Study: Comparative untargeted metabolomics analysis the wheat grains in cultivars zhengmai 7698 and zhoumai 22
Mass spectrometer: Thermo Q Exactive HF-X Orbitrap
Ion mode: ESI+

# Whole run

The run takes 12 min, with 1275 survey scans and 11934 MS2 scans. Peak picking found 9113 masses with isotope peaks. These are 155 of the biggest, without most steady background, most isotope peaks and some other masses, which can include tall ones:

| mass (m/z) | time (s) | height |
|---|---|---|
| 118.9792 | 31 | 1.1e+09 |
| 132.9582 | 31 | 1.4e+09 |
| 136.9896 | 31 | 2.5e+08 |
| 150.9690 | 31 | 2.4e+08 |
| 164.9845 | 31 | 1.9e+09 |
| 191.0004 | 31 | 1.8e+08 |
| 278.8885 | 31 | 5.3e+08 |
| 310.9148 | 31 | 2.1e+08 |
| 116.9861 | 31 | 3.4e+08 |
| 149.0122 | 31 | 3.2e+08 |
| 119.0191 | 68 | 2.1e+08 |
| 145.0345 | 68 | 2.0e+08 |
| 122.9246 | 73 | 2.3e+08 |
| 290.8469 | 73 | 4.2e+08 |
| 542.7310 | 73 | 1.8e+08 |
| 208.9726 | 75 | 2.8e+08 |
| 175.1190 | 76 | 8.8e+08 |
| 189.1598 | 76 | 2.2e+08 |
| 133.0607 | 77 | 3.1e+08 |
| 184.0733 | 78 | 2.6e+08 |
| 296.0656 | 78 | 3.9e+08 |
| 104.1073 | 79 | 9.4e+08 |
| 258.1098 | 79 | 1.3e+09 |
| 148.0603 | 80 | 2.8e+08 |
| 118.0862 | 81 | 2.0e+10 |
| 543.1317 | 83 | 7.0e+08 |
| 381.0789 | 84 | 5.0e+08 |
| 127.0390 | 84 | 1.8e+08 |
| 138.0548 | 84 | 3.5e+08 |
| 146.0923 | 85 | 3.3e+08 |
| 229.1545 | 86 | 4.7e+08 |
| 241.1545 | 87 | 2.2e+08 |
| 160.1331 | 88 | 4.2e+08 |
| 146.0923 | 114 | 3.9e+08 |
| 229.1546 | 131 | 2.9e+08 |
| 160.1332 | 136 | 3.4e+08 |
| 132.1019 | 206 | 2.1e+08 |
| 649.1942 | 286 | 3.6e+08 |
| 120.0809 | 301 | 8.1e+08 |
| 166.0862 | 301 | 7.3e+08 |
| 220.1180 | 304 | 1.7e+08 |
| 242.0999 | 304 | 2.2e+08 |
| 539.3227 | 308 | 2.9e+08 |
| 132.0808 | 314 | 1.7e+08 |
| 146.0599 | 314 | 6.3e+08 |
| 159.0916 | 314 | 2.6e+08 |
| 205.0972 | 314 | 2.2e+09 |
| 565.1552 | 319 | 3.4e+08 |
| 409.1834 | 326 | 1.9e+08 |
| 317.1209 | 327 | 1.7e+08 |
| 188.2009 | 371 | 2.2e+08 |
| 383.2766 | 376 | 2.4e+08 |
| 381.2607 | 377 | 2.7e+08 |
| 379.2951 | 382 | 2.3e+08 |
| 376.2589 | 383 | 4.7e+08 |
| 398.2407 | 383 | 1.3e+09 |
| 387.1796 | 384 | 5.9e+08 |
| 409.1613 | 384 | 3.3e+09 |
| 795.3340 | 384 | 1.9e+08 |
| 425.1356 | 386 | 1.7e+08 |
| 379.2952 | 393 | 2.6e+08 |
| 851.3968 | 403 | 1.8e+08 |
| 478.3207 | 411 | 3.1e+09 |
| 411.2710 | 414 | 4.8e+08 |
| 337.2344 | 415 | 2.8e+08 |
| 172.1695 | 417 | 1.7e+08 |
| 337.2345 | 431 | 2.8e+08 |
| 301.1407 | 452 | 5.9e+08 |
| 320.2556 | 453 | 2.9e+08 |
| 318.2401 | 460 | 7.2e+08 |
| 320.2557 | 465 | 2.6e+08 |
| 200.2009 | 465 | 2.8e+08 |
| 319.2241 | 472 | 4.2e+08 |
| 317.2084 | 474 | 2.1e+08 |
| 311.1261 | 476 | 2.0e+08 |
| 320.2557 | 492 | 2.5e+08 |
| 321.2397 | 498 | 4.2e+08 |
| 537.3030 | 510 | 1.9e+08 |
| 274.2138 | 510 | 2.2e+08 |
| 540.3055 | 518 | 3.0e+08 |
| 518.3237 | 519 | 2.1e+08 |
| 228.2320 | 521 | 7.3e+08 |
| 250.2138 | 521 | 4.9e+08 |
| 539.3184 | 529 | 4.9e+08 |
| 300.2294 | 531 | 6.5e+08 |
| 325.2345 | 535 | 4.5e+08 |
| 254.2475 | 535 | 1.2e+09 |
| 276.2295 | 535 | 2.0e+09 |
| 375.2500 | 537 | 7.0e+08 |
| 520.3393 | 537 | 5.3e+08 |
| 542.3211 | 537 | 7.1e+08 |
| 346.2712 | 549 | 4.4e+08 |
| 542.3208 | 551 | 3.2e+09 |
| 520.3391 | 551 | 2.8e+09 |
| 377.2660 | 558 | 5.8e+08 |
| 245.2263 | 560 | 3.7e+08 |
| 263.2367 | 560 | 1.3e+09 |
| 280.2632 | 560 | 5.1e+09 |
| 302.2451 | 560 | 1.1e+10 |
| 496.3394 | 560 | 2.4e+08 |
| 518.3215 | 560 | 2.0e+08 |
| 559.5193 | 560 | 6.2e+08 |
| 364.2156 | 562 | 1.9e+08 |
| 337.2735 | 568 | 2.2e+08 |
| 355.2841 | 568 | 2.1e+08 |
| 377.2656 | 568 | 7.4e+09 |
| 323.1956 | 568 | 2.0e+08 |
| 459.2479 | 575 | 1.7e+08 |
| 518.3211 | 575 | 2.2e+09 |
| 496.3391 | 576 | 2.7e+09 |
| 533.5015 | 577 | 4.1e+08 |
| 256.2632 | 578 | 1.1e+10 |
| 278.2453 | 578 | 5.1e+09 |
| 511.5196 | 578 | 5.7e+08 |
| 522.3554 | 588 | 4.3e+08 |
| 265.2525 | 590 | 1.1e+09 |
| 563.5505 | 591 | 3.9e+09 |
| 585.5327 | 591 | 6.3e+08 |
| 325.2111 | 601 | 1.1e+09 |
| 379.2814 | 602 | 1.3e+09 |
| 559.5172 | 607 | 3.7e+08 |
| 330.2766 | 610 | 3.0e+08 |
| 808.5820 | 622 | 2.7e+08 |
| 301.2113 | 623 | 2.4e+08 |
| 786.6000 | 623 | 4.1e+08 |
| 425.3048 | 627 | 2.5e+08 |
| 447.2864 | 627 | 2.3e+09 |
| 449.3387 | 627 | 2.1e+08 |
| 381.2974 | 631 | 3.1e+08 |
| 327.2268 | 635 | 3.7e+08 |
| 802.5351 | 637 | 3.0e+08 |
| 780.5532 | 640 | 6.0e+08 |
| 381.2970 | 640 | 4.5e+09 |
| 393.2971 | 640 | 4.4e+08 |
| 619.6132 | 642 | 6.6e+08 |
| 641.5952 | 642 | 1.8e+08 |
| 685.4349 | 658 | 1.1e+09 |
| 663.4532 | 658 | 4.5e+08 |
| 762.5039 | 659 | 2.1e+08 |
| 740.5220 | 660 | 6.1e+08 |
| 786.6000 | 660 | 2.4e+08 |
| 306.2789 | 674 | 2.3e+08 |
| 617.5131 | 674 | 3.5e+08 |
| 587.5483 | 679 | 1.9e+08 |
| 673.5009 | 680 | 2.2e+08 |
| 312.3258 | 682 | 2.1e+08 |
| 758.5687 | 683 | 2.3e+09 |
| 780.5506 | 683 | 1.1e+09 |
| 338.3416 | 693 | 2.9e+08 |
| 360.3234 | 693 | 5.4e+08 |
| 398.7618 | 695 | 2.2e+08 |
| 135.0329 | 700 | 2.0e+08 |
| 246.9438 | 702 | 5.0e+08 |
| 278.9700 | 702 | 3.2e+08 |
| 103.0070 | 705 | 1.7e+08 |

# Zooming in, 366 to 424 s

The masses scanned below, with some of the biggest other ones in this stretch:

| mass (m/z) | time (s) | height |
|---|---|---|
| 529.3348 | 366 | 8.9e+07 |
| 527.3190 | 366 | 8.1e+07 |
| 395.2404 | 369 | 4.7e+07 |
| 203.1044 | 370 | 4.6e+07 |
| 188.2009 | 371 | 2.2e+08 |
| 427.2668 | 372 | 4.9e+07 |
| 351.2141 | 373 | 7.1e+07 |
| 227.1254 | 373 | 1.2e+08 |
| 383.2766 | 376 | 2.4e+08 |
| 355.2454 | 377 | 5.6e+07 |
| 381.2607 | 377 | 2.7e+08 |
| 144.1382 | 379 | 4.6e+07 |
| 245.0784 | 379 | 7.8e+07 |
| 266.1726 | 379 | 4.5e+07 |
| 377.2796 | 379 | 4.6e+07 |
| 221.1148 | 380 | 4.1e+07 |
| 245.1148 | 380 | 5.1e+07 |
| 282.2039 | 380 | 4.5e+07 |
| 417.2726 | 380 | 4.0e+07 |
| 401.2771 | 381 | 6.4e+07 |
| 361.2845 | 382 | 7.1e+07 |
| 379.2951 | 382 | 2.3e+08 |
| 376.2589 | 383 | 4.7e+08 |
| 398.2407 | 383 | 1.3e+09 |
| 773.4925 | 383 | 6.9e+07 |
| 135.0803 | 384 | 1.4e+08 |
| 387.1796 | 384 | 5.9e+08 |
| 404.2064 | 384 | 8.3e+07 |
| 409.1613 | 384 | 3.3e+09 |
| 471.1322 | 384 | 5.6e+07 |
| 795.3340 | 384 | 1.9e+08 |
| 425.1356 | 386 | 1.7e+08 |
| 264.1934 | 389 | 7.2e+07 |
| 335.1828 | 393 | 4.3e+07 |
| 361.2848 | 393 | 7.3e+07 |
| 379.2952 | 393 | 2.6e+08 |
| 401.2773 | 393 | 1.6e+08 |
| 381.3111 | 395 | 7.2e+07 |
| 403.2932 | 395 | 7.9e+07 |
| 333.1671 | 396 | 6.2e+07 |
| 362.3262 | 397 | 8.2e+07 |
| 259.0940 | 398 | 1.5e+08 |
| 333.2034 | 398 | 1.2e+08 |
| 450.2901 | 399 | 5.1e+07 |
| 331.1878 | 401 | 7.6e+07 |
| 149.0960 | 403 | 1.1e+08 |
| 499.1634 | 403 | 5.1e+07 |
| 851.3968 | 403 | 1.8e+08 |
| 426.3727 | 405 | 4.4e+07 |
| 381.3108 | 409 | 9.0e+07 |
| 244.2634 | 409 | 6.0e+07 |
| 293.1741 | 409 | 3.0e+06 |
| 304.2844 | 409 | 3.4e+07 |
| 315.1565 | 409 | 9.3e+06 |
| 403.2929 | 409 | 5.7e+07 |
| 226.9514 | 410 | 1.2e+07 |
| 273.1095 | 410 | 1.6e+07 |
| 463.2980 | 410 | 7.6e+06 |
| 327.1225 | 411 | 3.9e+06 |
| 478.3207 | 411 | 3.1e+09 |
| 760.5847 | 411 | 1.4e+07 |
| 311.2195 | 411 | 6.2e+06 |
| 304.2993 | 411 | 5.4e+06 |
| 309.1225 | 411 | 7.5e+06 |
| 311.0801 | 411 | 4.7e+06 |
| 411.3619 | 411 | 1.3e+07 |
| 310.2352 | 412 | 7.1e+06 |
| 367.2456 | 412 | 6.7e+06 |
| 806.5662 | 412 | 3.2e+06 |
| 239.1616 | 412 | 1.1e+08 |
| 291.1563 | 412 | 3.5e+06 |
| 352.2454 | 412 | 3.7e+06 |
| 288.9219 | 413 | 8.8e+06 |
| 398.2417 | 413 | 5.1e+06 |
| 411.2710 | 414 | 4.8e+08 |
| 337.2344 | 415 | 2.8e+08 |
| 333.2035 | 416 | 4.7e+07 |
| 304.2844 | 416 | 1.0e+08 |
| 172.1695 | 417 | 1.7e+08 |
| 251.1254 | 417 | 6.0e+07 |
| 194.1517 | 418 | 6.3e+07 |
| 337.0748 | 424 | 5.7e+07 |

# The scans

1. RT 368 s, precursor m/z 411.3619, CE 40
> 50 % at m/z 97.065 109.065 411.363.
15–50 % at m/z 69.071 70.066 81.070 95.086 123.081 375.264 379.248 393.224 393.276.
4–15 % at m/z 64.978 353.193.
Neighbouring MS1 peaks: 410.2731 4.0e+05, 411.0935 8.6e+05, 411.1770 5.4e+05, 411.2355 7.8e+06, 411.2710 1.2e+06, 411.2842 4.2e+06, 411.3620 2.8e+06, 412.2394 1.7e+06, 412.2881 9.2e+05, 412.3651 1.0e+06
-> Fragments with one fitting formula: 109.065 C7H9O+, 97.065 C6H9O+, 81.070 C6H9+, 70.066 C4H8N+, 69.071 C5H9+. The spectrum may be mixed.

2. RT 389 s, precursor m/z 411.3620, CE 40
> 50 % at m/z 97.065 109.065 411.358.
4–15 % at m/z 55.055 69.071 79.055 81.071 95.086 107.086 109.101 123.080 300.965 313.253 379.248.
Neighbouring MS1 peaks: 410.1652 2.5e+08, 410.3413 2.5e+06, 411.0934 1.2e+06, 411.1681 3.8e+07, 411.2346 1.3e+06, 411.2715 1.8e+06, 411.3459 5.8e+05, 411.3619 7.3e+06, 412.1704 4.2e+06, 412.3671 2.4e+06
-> Likely formula C29H46O ([M+H]+, ion C29H47O+). Confidence 0.74. Class: Steroids and steroid derivatives. The spectrum may be mixed.
Chance of each structure for C29H46O [M+H]+:
Stigmasta-4,22-dien-3-one, CCC(C=CC(C)C1CCC2C3CCC4=CC(=O)CCC4(C)C3CCC12C)C(C)C: 0.37
not listed: 0.63

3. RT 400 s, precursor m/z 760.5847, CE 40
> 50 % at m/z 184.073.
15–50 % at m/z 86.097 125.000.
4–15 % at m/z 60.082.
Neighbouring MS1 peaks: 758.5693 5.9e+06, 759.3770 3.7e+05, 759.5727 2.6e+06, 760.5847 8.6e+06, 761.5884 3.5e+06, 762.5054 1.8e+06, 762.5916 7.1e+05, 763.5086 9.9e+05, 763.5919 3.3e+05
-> phosphatidylcholine; PC 34:1; C42H82NO8P; [M+H]+.

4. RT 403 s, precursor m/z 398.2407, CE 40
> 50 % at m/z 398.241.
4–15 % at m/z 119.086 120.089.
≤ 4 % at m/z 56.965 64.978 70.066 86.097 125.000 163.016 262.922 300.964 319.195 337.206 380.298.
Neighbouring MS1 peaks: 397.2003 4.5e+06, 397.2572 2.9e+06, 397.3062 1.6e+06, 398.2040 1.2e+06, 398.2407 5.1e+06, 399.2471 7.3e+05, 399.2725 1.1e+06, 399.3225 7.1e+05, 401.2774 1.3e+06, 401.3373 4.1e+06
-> [M+Na]+ of C21H33N3O3, probably CC(C)(C)C(=O)Nc1cc(NC(=O)C(C)(C)C)cc(NC(=O)C(C)(C)C)c1. Confidence 0.70. Class: Benzene and substituted derivatives. This ion alone may not settle the call.

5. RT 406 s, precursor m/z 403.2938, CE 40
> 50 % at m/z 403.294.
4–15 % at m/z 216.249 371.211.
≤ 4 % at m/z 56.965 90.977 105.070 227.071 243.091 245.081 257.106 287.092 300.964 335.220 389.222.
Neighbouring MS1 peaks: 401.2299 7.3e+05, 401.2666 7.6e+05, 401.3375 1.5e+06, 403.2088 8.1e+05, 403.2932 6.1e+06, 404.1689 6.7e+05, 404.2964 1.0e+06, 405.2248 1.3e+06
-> Ion formula C22H40N2NaO3+; adduct and structure open. A better scan would help confirm this.

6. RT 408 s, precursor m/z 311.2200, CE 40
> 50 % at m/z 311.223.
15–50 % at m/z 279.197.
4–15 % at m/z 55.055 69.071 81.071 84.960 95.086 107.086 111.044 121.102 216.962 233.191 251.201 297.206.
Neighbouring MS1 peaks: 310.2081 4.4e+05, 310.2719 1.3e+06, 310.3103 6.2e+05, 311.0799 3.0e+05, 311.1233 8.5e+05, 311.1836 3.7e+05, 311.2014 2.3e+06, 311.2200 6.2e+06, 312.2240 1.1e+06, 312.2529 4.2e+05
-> Best ion formula, uncertain: C18H31O4+. Confidence 0.79.

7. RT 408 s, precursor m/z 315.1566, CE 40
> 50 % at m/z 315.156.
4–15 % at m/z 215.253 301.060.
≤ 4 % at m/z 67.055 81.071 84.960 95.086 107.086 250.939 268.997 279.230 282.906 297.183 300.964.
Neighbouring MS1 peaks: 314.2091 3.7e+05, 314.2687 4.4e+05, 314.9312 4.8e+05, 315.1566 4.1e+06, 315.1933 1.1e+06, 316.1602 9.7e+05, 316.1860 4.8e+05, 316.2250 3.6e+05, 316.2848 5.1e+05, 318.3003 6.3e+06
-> Ion formula C17H24NaO4+; adduct and structure open. This ion alone may not settle the call.

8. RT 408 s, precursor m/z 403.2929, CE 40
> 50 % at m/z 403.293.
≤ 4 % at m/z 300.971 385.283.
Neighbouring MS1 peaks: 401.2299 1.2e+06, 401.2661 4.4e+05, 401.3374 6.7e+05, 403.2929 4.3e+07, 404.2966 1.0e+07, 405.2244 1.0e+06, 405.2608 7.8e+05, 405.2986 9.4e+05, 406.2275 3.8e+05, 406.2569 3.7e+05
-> Ion formula C22H40N2NaO3+; adduct and structure open. A better scan would help confirm this.

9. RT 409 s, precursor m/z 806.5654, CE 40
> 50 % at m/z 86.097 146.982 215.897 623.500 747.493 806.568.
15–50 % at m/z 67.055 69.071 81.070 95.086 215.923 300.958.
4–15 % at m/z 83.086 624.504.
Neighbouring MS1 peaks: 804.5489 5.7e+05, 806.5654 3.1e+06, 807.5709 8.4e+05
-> Likely formula C44H82NO8P ([M+Na]+, ion C44H82NNaO8P+). Confidence 0.80. Class: Glycerophospholipids.

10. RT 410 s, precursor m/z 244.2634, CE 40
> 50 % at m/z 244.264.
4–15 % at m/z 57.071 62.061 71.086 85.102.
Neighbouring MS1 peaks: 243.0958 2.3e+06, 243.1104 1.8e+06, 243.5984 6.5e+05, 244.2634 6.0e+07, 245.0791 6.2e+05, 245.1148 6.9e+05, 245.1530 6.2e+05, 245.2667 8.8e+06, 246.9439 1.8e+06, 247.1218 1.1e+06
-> Ion formula C15H34NO+; adduct and structure open. Confidence 1.00.

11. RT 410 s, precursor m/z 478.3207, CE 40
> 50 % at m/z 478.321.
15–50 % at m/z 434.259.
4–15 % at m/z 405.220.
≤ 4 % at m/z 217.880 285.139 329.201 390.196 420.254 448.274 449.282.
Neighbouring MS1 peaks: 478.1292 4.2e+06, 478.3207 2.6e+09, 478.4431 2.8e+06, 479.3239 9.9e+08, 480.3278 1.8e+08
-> [M+H]+ of C33H39N3; best candidate, uncertain: CCN=C1C=CC(=C(c2ccc(N(CC)CC)cc2)c2ccc(N(CC)CC)cc2)c2ccccc21. Confidence 0.52. Class: Benzene and substituted derivatives.
Chance of each structure:
CCN=C1C=CC(=C(c2ccc(N(CC)CC)cc2)c2ccc(N(CC)CC)cc2)c2ccccc21 as [M+H]+: 0.52
cascade blue, CCNc1cc(C(=C2C=CC(=[N+](CC)CC)C=C2)c2ccc(N(CC)CC)cc2)cc2ccccc12 as [M]+: 0.08
CCN=C1C=C(c2ccc(N(CC)CC)cc2)C(=Cc2ccc(N(CC)CC)cc2)c2ccccc21 as [M+H]+: 0.06
not listed: 0.34

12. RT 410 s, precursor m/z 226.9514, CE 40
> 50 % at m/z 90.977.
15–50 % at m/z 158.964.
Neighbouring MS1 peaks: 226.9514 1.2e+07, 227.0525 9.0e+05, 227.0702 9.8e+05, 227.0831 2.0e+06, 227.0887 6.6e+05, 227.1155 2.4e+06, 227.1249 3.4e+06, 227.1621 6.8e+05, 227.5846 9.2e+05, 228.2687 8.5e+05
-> Reads as salt cluster ion. Confidence 0.97.

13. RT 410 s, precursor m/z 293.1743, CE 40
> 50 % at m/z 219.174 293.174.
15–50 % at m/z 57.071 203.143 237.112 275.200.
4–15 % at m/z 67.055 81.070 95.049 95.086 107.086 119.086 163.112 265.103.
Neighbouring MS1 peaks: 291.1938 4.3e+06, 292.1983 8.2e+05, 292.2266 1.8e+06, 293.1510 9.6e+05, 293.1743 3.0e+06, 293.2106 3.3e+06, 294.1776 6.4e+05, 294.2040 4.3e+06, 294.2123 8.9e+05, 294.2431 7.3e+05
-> Best ion formula, uncertain: C17H25O4+. Confidence 0.83. The spectrum may be mixed.

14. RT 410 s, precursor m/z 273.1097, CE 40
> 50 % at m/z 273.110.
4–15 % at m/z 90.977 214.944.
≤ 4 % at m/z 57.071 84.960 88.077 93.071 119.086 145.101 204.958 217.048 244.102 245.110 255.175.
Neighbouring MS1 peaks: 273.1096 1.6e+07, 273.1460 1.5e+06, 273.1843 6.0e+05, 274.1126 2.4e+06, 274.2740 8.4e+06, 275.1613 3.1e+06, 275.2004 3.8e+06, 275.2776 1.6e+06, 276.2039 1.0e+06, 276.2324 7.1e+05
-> Neutral losses: C4H8 to 217.048. Fragments with one fitting formula: 145.101 C11H13+, 119.086 C9H11+, 93.071 C7H9+, 57.071 C4H9+.

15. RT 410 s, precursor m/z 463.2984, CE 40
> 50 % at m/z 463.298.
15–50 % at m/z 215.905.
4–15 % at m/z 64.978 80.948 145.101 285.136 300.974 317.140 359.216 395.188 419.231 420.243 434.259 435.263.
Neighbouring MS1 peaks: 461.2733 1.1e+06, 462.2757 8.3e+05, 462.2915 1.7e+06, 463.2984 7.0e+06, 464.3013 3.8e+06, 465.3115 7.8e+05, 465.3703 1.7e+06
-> Best ion formula, uncertain: C29H44KO2+. This ion alone may not settle the call.

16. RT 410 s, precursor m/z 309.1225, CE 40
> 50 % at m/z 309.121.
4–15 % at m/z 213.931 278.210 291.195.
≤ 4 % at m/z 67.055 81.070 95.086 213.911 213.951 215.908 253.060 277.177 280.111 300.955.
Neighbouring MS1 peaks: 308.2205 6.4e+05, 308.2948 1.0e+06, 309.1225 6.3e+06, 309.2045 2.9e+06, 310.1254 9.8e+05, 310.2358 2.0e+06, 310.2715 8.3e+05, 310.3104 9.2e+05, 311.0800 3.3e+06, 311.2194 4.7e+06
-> Neutral losses: C4H8 to 253.060. Fragments with one fitting formula: 95.086 C7H11+, 81.070 C6H9+, 67.055 C5H7+.

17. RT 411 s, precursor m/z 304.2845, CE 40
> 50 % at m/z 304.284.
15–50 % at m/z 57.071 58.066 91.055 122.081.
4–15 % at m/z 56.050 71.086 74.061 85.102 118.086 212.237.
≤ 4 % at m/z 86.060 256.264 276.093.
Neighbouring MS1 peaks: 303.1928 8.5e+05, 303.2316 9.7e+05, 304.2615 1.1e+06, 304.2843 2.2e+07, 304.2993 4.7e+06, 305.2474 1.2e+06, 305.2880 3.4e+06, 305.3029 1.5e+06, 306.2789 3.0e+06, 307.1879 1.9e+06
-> Tentatively N,N-bis(2-hydroxyethyl)tridecan-1-amine oxide, CCCCCCCCCCCCC[N+]([O-])(CCO)CCO or a related isomer (C17H37NO3, [M+H]+). Confidence 0.53.

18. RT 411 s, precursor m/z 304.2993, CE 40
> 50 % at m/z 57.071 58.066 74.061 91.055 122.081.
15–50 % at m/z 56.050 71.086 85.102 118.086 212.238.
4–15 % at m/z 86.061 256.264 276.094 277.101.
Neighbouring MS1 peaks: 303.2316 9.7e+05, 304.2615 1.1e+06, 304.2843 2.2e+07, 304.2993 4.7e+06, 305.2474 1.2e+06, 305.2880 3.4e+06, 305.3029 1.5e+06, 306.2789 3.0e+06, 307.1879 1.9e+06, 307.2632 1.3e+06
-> Ion formula C21H38N+; adduct and structure open. Confidence 0.99. Class: Benzene and substituted derivatives. The spectrum may be mixed.

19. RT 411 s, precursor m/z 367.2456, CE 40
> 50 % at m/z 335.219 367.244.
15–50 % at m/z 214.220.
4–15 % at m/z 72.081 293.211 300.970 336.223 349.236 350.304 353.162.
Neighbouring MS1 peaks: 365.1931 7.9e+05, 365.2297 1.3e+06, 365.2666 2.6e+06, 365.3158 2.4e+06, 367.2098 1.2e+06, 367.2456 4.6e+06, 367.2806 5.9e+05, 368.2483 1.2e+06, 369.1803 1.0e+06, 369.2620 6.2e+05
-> Neutral losses: CH4O to 335.219. Fragments with one fitting formula: 72.081 C4H10N+.

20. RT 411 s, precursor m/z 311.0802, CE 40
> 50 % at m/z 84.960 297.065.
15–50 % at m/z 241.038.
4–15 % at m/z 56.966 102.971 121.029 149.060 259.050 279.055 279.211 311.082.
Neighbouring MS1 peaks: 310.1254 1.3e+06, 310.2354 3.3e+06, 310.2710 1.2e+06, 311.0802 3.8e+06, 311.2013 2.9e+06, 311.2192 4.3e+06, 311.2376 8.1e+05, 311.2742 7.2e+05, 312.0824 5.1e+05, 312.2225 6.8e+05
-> Reads as calcium adduct ion (CaC13H19O6+). Confidence 0.69. The spectrum may be mixed.

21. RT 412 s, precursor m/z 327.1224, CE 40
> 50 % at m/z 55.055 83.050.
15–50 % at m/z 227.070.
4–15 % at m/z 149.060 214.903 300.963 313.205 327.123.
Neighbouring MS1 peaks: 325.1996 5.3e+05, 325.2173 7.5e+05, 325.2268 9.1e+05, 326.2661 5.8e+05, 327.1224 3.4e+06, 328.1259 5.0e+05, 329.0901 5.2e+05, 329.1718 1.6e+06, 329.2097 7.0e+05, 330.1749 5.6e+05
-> Ion formula C19H19O5+; adduct and structure open. Confidence 0.99. Class: Coumarins and derivatives.

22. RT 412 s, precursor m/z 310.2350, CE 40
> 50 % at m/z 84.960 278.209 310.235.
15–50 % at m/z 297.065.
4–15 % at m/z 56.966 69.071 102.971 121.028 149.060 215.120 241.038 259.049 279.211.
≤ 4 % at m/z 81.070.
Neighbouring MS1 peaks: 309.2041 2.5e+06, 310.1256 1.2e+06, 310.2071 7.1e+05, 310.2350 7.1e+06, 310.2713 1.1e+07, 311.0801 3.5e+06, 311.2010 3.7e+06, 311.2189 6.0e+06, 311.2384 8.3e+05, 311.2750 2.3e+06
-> Neutral losses: CH4O to 278.209. Fragments with one fitting formula: 81.070 C6H9+, 69.071 C5H9+. The spectrum may be mixed.

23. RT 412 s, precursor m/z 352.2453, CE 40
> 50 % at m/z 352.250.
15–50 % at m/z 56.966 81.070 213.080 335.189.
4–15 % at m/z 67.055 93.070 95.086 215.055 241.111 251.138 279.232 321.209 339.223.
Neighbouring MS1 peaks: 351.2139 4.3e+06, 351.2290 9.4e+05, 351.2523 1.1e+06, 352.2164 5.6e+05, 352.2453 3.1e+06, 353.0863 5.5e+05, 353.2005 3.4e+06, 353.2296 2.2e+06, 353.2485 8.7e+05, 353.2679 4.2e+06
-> Fragments with one fitting formula: 95.086 C7H11+, 93.070 C7H9+, 81.070 C6H9+, 67.055 C5H7+.

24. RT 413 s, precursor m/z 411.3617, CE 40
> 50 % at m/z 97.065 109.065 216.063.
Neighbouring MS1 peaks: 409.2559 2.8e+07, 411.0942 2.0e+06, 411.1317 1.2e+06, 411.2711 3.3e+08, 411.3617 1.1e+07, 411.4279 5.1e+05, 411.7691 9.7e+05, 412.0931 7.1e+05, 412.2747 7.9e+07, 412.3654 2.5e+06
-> Best ion formula, uncertain: C29H47O+. Confidence 0.86. Class: Steroids and steroid derivatives. A better scan would help confirm this. The spectrum may be mixed.
Chance of each structure for C29H46O [M+H]+:
Stigmasta-4,22-dien-3-one, CCC(C=CC(C)C1CCC2C3CCC4=CC(=O)CCC4(C)C3CCC12C)C(C)C: 0.16
CCC(=CCC(C)C)C(C)C1CCC2C3CCC4=CC(=O)CCC4(C)C3CCC12C: 0.07
CC(C)=C(C)CCC(C)C1CCC2C3C(C)CC4=CC(=O)CCC4(C)C3CCC12C: 0.07
C=C(CCC(C)C1CCC2C3CCC4=CC(=O)CCC4(C)C3CCC12C)C(C)(C)C: 0.06
C=C(C)C(C)(C)CCC(C)C1CCC2C3CCC4=CC(=O)CCC4(C)C3CCC12C: 0.05
not listed: 0.59

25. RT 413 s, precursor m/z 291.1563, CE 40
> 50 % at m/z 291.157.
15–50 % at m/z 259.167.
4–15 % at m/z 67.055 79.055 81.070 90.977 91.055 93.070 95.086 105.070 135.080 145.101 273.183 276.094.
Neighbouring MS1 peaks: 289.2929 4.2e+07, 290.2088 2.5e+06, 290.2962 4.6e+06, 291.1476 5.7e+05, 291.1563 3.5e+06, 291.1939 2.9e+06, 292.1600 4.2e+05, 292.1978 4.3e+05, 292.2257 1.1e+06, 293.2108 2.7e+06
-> Likely formula C15H24O4 ([M+Na]+, ion C15H24NaO4+). Confidence 0.84.

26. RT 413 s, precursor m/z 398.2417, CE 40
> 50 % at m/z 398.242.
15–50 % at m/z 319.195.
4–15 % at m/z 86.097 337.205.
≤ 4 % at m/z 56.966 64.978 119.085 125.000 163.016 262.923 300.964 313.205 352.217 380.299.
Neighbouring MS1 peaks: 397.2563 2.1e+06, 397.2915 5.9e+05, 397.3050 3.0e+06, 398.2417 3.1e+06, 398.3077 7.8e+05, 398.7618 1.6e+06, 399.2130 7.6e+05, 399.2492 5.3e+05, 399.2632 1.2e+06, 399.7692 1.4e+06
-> Fragments with one fitting formula: 119.085 C9H11+, 86.097 C5H12N+.

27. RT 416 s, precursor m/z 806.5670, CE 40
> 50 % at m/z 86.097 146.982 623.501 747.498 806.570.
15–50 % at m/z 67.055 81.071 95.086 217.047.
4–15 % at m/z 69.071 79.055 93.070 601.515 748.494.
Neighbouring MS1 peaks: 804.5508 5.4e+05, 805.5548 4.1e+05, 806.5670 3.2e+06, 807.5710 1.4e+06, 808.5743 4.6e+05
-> Likely formula C44H82NO8P ([M+Na]+, ion C44H82NNaO8P+). Confidence 0.81. Class: Glycerophospholipids.

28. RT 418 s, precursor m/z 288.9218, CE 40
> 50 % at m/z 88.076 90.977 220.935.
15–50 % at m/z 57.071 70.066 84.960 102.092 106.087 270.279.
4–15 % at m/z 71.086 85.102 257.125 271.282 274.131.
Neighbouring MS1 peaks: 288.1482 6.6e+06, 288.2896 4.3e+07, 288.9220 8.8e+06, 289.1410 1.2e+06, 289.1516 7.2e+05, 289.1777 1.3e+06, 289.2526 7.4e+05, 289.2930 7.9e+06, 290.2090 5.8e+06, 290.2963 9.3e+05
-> Reads as inorganic or metal-containing ion. Confidence 0.80. The spectrum may be mixed.

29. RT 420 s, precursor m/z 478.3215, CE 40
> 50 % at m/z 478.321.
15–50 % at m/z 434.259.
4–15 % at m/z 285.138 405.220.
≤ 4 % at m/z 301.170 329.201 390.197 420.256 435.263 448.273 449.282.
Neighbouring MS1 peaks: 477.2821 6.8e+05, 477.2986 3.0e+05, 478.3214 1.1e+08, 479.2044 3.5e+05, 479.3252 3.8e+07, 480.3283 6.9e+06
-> [M+H]+ of C33H39N3; best candidate, uncertain: CCN=C1C=CC(=C(c2ccc(N(CC)CC)cc2)c2ccc(N(CC)CC)cc2)c2ccccc21. Confidence 0.53. Class: Benzene and substituted derivatives.
Chance of each structure:
CCN=C1C=CC(=C(c2ccc(N(CC)CC)cc2)c2ccc(N(CC)CC)cc2)c2ccccc21 as [M+H]+: 0.53
cascade blue, CCNc1cc(C(=C2C=CC(=[N+](CC)CC)C=C2)c2ccc(N(CC)CC)cc2)cc2ccccc12 as [M]+: 0.08
CCN=C1C=C(c2ccc(N(CC)CC)cc2)C(=Cc2ccc(N(CC)CC)cc2)c2ccccc21 as [M+H]+: 0.06
not listed: 0.33

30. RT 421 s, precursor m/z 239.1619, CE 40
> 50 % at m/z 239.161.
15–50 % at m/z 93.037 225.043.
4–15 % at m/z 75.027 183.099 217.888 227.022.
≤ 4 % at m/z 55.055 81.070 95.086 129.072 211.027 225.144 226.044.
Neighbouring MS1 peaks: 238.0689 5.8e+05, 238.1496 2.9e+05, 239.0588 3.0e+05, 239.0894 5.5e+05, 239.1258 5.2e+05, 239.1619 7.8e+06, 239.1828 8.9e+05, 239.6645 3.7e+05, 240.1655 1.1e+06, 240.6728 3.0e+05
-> Reads as siloxane background ion. A better scan would help confirm this. Confidence 0.93.

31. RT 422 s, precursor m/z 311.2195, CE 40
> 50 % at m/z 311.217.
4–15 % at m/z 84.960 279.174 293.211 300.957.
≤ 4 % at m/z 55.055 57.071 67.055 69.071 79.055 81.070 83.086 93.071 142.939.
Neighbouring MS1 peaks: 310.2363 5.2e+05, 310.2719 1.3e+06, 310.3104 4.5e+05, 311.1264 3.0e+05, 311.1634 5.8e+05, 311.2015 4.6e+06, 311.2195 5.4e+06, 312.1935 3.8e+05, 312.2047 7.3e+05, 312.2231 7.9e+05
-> Fragments with one fitting formula: 93.071 C7H9+, 83.086 C6H11+, 81.070 C6H9+, 69.071 C5H9+, 67.055 C5H7+. The spectrum may be mixed.

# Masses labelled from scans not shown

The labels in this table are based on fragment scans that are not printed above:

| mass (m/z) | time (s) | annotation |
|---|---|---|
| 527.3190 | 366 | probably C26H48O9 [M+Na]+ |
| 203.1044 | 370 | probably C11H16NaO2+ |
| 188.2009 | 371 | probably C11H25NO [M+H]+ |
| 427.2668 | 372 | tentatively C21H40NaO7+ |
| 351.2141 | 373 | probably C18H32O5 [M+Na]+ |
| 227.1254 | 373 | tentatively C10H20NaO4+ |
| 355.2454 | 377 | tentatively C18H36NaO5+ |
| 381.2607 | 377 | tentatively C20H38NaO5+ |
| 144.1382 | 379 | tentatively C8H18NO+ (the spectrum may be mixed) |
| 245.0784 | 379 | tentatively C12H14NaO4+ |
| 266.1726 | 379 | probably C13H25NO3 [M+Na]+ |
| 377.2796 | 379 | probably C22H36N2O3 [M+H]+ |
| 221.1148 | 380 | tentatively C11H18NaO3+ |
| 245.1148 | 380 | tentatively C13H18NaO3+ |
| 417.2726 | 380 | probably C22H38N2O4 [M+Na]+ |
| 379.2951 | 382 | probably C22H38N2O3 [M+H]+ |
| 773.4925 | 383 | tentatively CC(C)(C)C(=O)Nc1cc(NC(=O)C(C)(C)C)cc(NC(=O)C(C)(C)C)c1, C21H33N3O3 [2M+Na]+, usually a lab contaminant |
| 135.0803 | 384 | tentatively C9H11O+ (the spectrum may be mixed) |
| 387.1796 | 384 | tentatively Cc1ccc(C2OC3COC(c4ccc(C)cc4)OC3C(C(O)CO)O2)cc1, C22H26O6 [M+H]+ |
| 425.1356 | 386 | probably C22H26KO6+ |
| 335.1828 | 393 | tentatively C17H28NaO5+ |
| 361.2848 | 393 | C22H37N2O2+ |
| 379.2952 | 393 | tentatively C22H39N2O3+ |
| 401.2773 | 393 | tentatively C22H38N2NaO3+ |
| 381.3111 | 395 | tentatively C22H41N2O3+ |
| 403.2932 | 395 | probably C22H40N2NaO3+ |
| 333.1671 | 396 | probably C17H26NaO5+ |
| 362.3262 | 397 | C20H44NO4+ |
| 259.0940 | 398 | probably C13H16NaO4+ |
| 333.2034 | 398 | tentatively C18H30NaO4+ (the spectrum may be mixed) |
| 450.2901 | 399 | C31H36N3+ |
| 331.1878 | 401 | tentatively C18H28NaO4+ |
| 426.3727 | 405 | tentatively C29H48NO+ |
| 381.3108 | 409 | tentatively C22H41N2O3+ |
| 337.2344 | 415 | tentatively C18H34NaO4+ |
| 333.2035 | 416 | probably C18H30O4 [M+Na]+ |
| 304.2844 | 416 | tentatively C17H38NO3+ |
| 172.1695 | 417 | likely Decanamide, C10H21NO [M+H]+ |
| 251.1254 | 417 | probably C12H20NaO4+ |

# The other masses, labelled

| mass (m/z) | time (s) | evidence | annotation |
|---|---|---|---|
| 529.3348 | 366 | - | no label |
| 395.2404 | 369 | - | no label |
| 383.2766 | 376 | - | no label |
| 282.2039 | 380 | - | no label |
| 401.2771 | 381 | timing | probably [M+Na]+ of the molecule that gives 379.2951 (C22H38N2O3) |
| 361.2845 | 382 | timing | probably [M+H-H2O]+ of the molecule that gives 379.2951 (C22H38N2O3) |
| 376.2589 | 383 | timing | probably [M+H]+ of the molecule that gives 773.4925 (C21H33N3O3), usually a lab contaminant |
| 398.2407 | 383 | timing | probably [M+Na]+ of the molecule that gives 773.4925 (C21H33N3O3), usually a lab contaminant |
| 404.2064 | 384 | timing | probably [M+NH4]+ of the molecule that gives 387.1796 (C22H26O6) |
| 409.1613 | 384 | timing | probably [M+Na]+ of the molecule that gives 387.1796 (C22H26O6) |
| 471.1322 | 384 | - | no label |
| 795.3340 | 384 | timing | probably [2M+Na]+ of the molecule that gives 387.1796 (C22H26O6) |
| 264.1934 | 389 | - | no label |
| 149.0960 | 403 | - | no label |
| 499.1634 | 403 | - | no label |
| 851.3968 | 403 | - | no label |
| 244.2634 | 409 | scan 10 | C15H34NO+ |
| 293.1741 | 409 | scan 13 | tentatively C17H25O4+ (the spectrum may be mixed) |
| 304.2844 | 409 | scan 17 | tentatively N,N-bis(2-hydroxyethyl)tridecan-1-amine oxide or an isomer, C17H37NO3 [M+H]+, usually a lab contaminant |
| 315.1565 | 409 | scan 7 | probably C17H24NaO4+ |
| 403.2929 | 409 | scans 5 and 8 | probably C22H40N2NaO3+ |
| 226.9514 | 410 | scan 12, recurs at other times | probably a salt cluster ion (perhaps background, or a peak's tail) |
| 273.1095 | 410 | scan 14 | no label |
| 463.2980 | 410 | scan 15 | tentatively C29H44KO2+ |
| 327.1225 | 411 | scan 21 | C19H19O5+ |
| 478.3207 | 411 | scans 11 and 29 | tentatively CCN=C1C=CC(=C(c2ccc(N(CC)CC)cc2)c2ccc(N(CC)CC)cc2)c2ccccc21, C33H39N3 [M+H]+, usually a lab contaminant |
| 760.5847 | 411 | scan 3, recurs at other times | PC 34:1, C42H82NO8P [M+H]+ (perhaps background, or a peak's tail) |
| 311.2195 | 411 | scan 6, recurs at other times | tentatively C18H31O4+ (perhaps background, or a peak's tail) |
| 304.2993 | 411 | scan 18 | C21H38N+ (the spectrum may be mixed) |
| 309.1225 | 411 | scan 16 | no label |
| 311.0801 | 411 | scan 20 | probably a calcium adduct ion |
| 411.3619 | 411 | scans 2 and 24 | probably C29H46O [M+H]+ (the spectrum may be mixed) |
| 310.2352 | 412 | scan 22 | no label |
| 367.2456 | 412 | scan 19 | no label |
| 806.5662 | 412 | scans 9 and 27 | probably C44H82NO8P [M+Na]+ |
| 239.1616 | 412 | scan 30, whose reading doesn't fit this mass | no label |
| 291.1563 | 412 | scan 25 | probably C15H24O4 [M+Na]+ |
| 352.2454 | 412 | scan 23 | no label |
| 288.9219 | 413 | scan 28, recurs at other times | probably an inorganic or metal-containing ion (perhaps background, or a peak's tail) |
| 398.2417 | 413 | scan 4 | likely CC(C)(C)C(=O)Nc1cc(NC(=O)C(C)(C)C)cc(NC(=O)C(C)(C)C)c1, C21H33N3O3 [M+Na]+, usually a lab contaminant |
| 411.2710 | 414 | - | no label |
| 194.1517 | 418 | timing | probably [M+Na]+ of the molecule that gives 172.1695 (likely Decanamide) |
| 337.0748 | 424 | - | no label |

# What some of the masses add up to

- At 382 s, 3 masses probably come from one molecule, C22H38N2O3: 379.2951 [M+H]+, 401.2771 [M+Na]+ and 361.2845 [M+H-H2O]+.
- At 383 s, 3 masses probably come from one molecule, tentatively CC(C)(C)C(=O)Nc1cc(NC(=O)C(C)(C)C)cc(NC(=O)C(C)(C)C)c1 (C21H33N3O3), usually a lab contaminant: 773.4925 [2M+Na]+, 376.2589 [M+H]+ and 398.2407 [M+Na]+.
- At 384 s, 4 masses probably come from one molecule, tentatively Cc1ccc(C2OC3COC(c4ccc(C)cc4)OC3C(C(O)CO)O2)cc1 (C22H26O6): 387.1796 [M+H]+, 409.1613 [M+Na]+, 404.2064 [M+NH4]+ and 795.3340 [2M+Na]+.
- At 417 s, 2 masses probably come from one molecule, likely Decanamide (C10H21NO): 172.1695 [M+H]+ and 194.1517 [M+Na]+.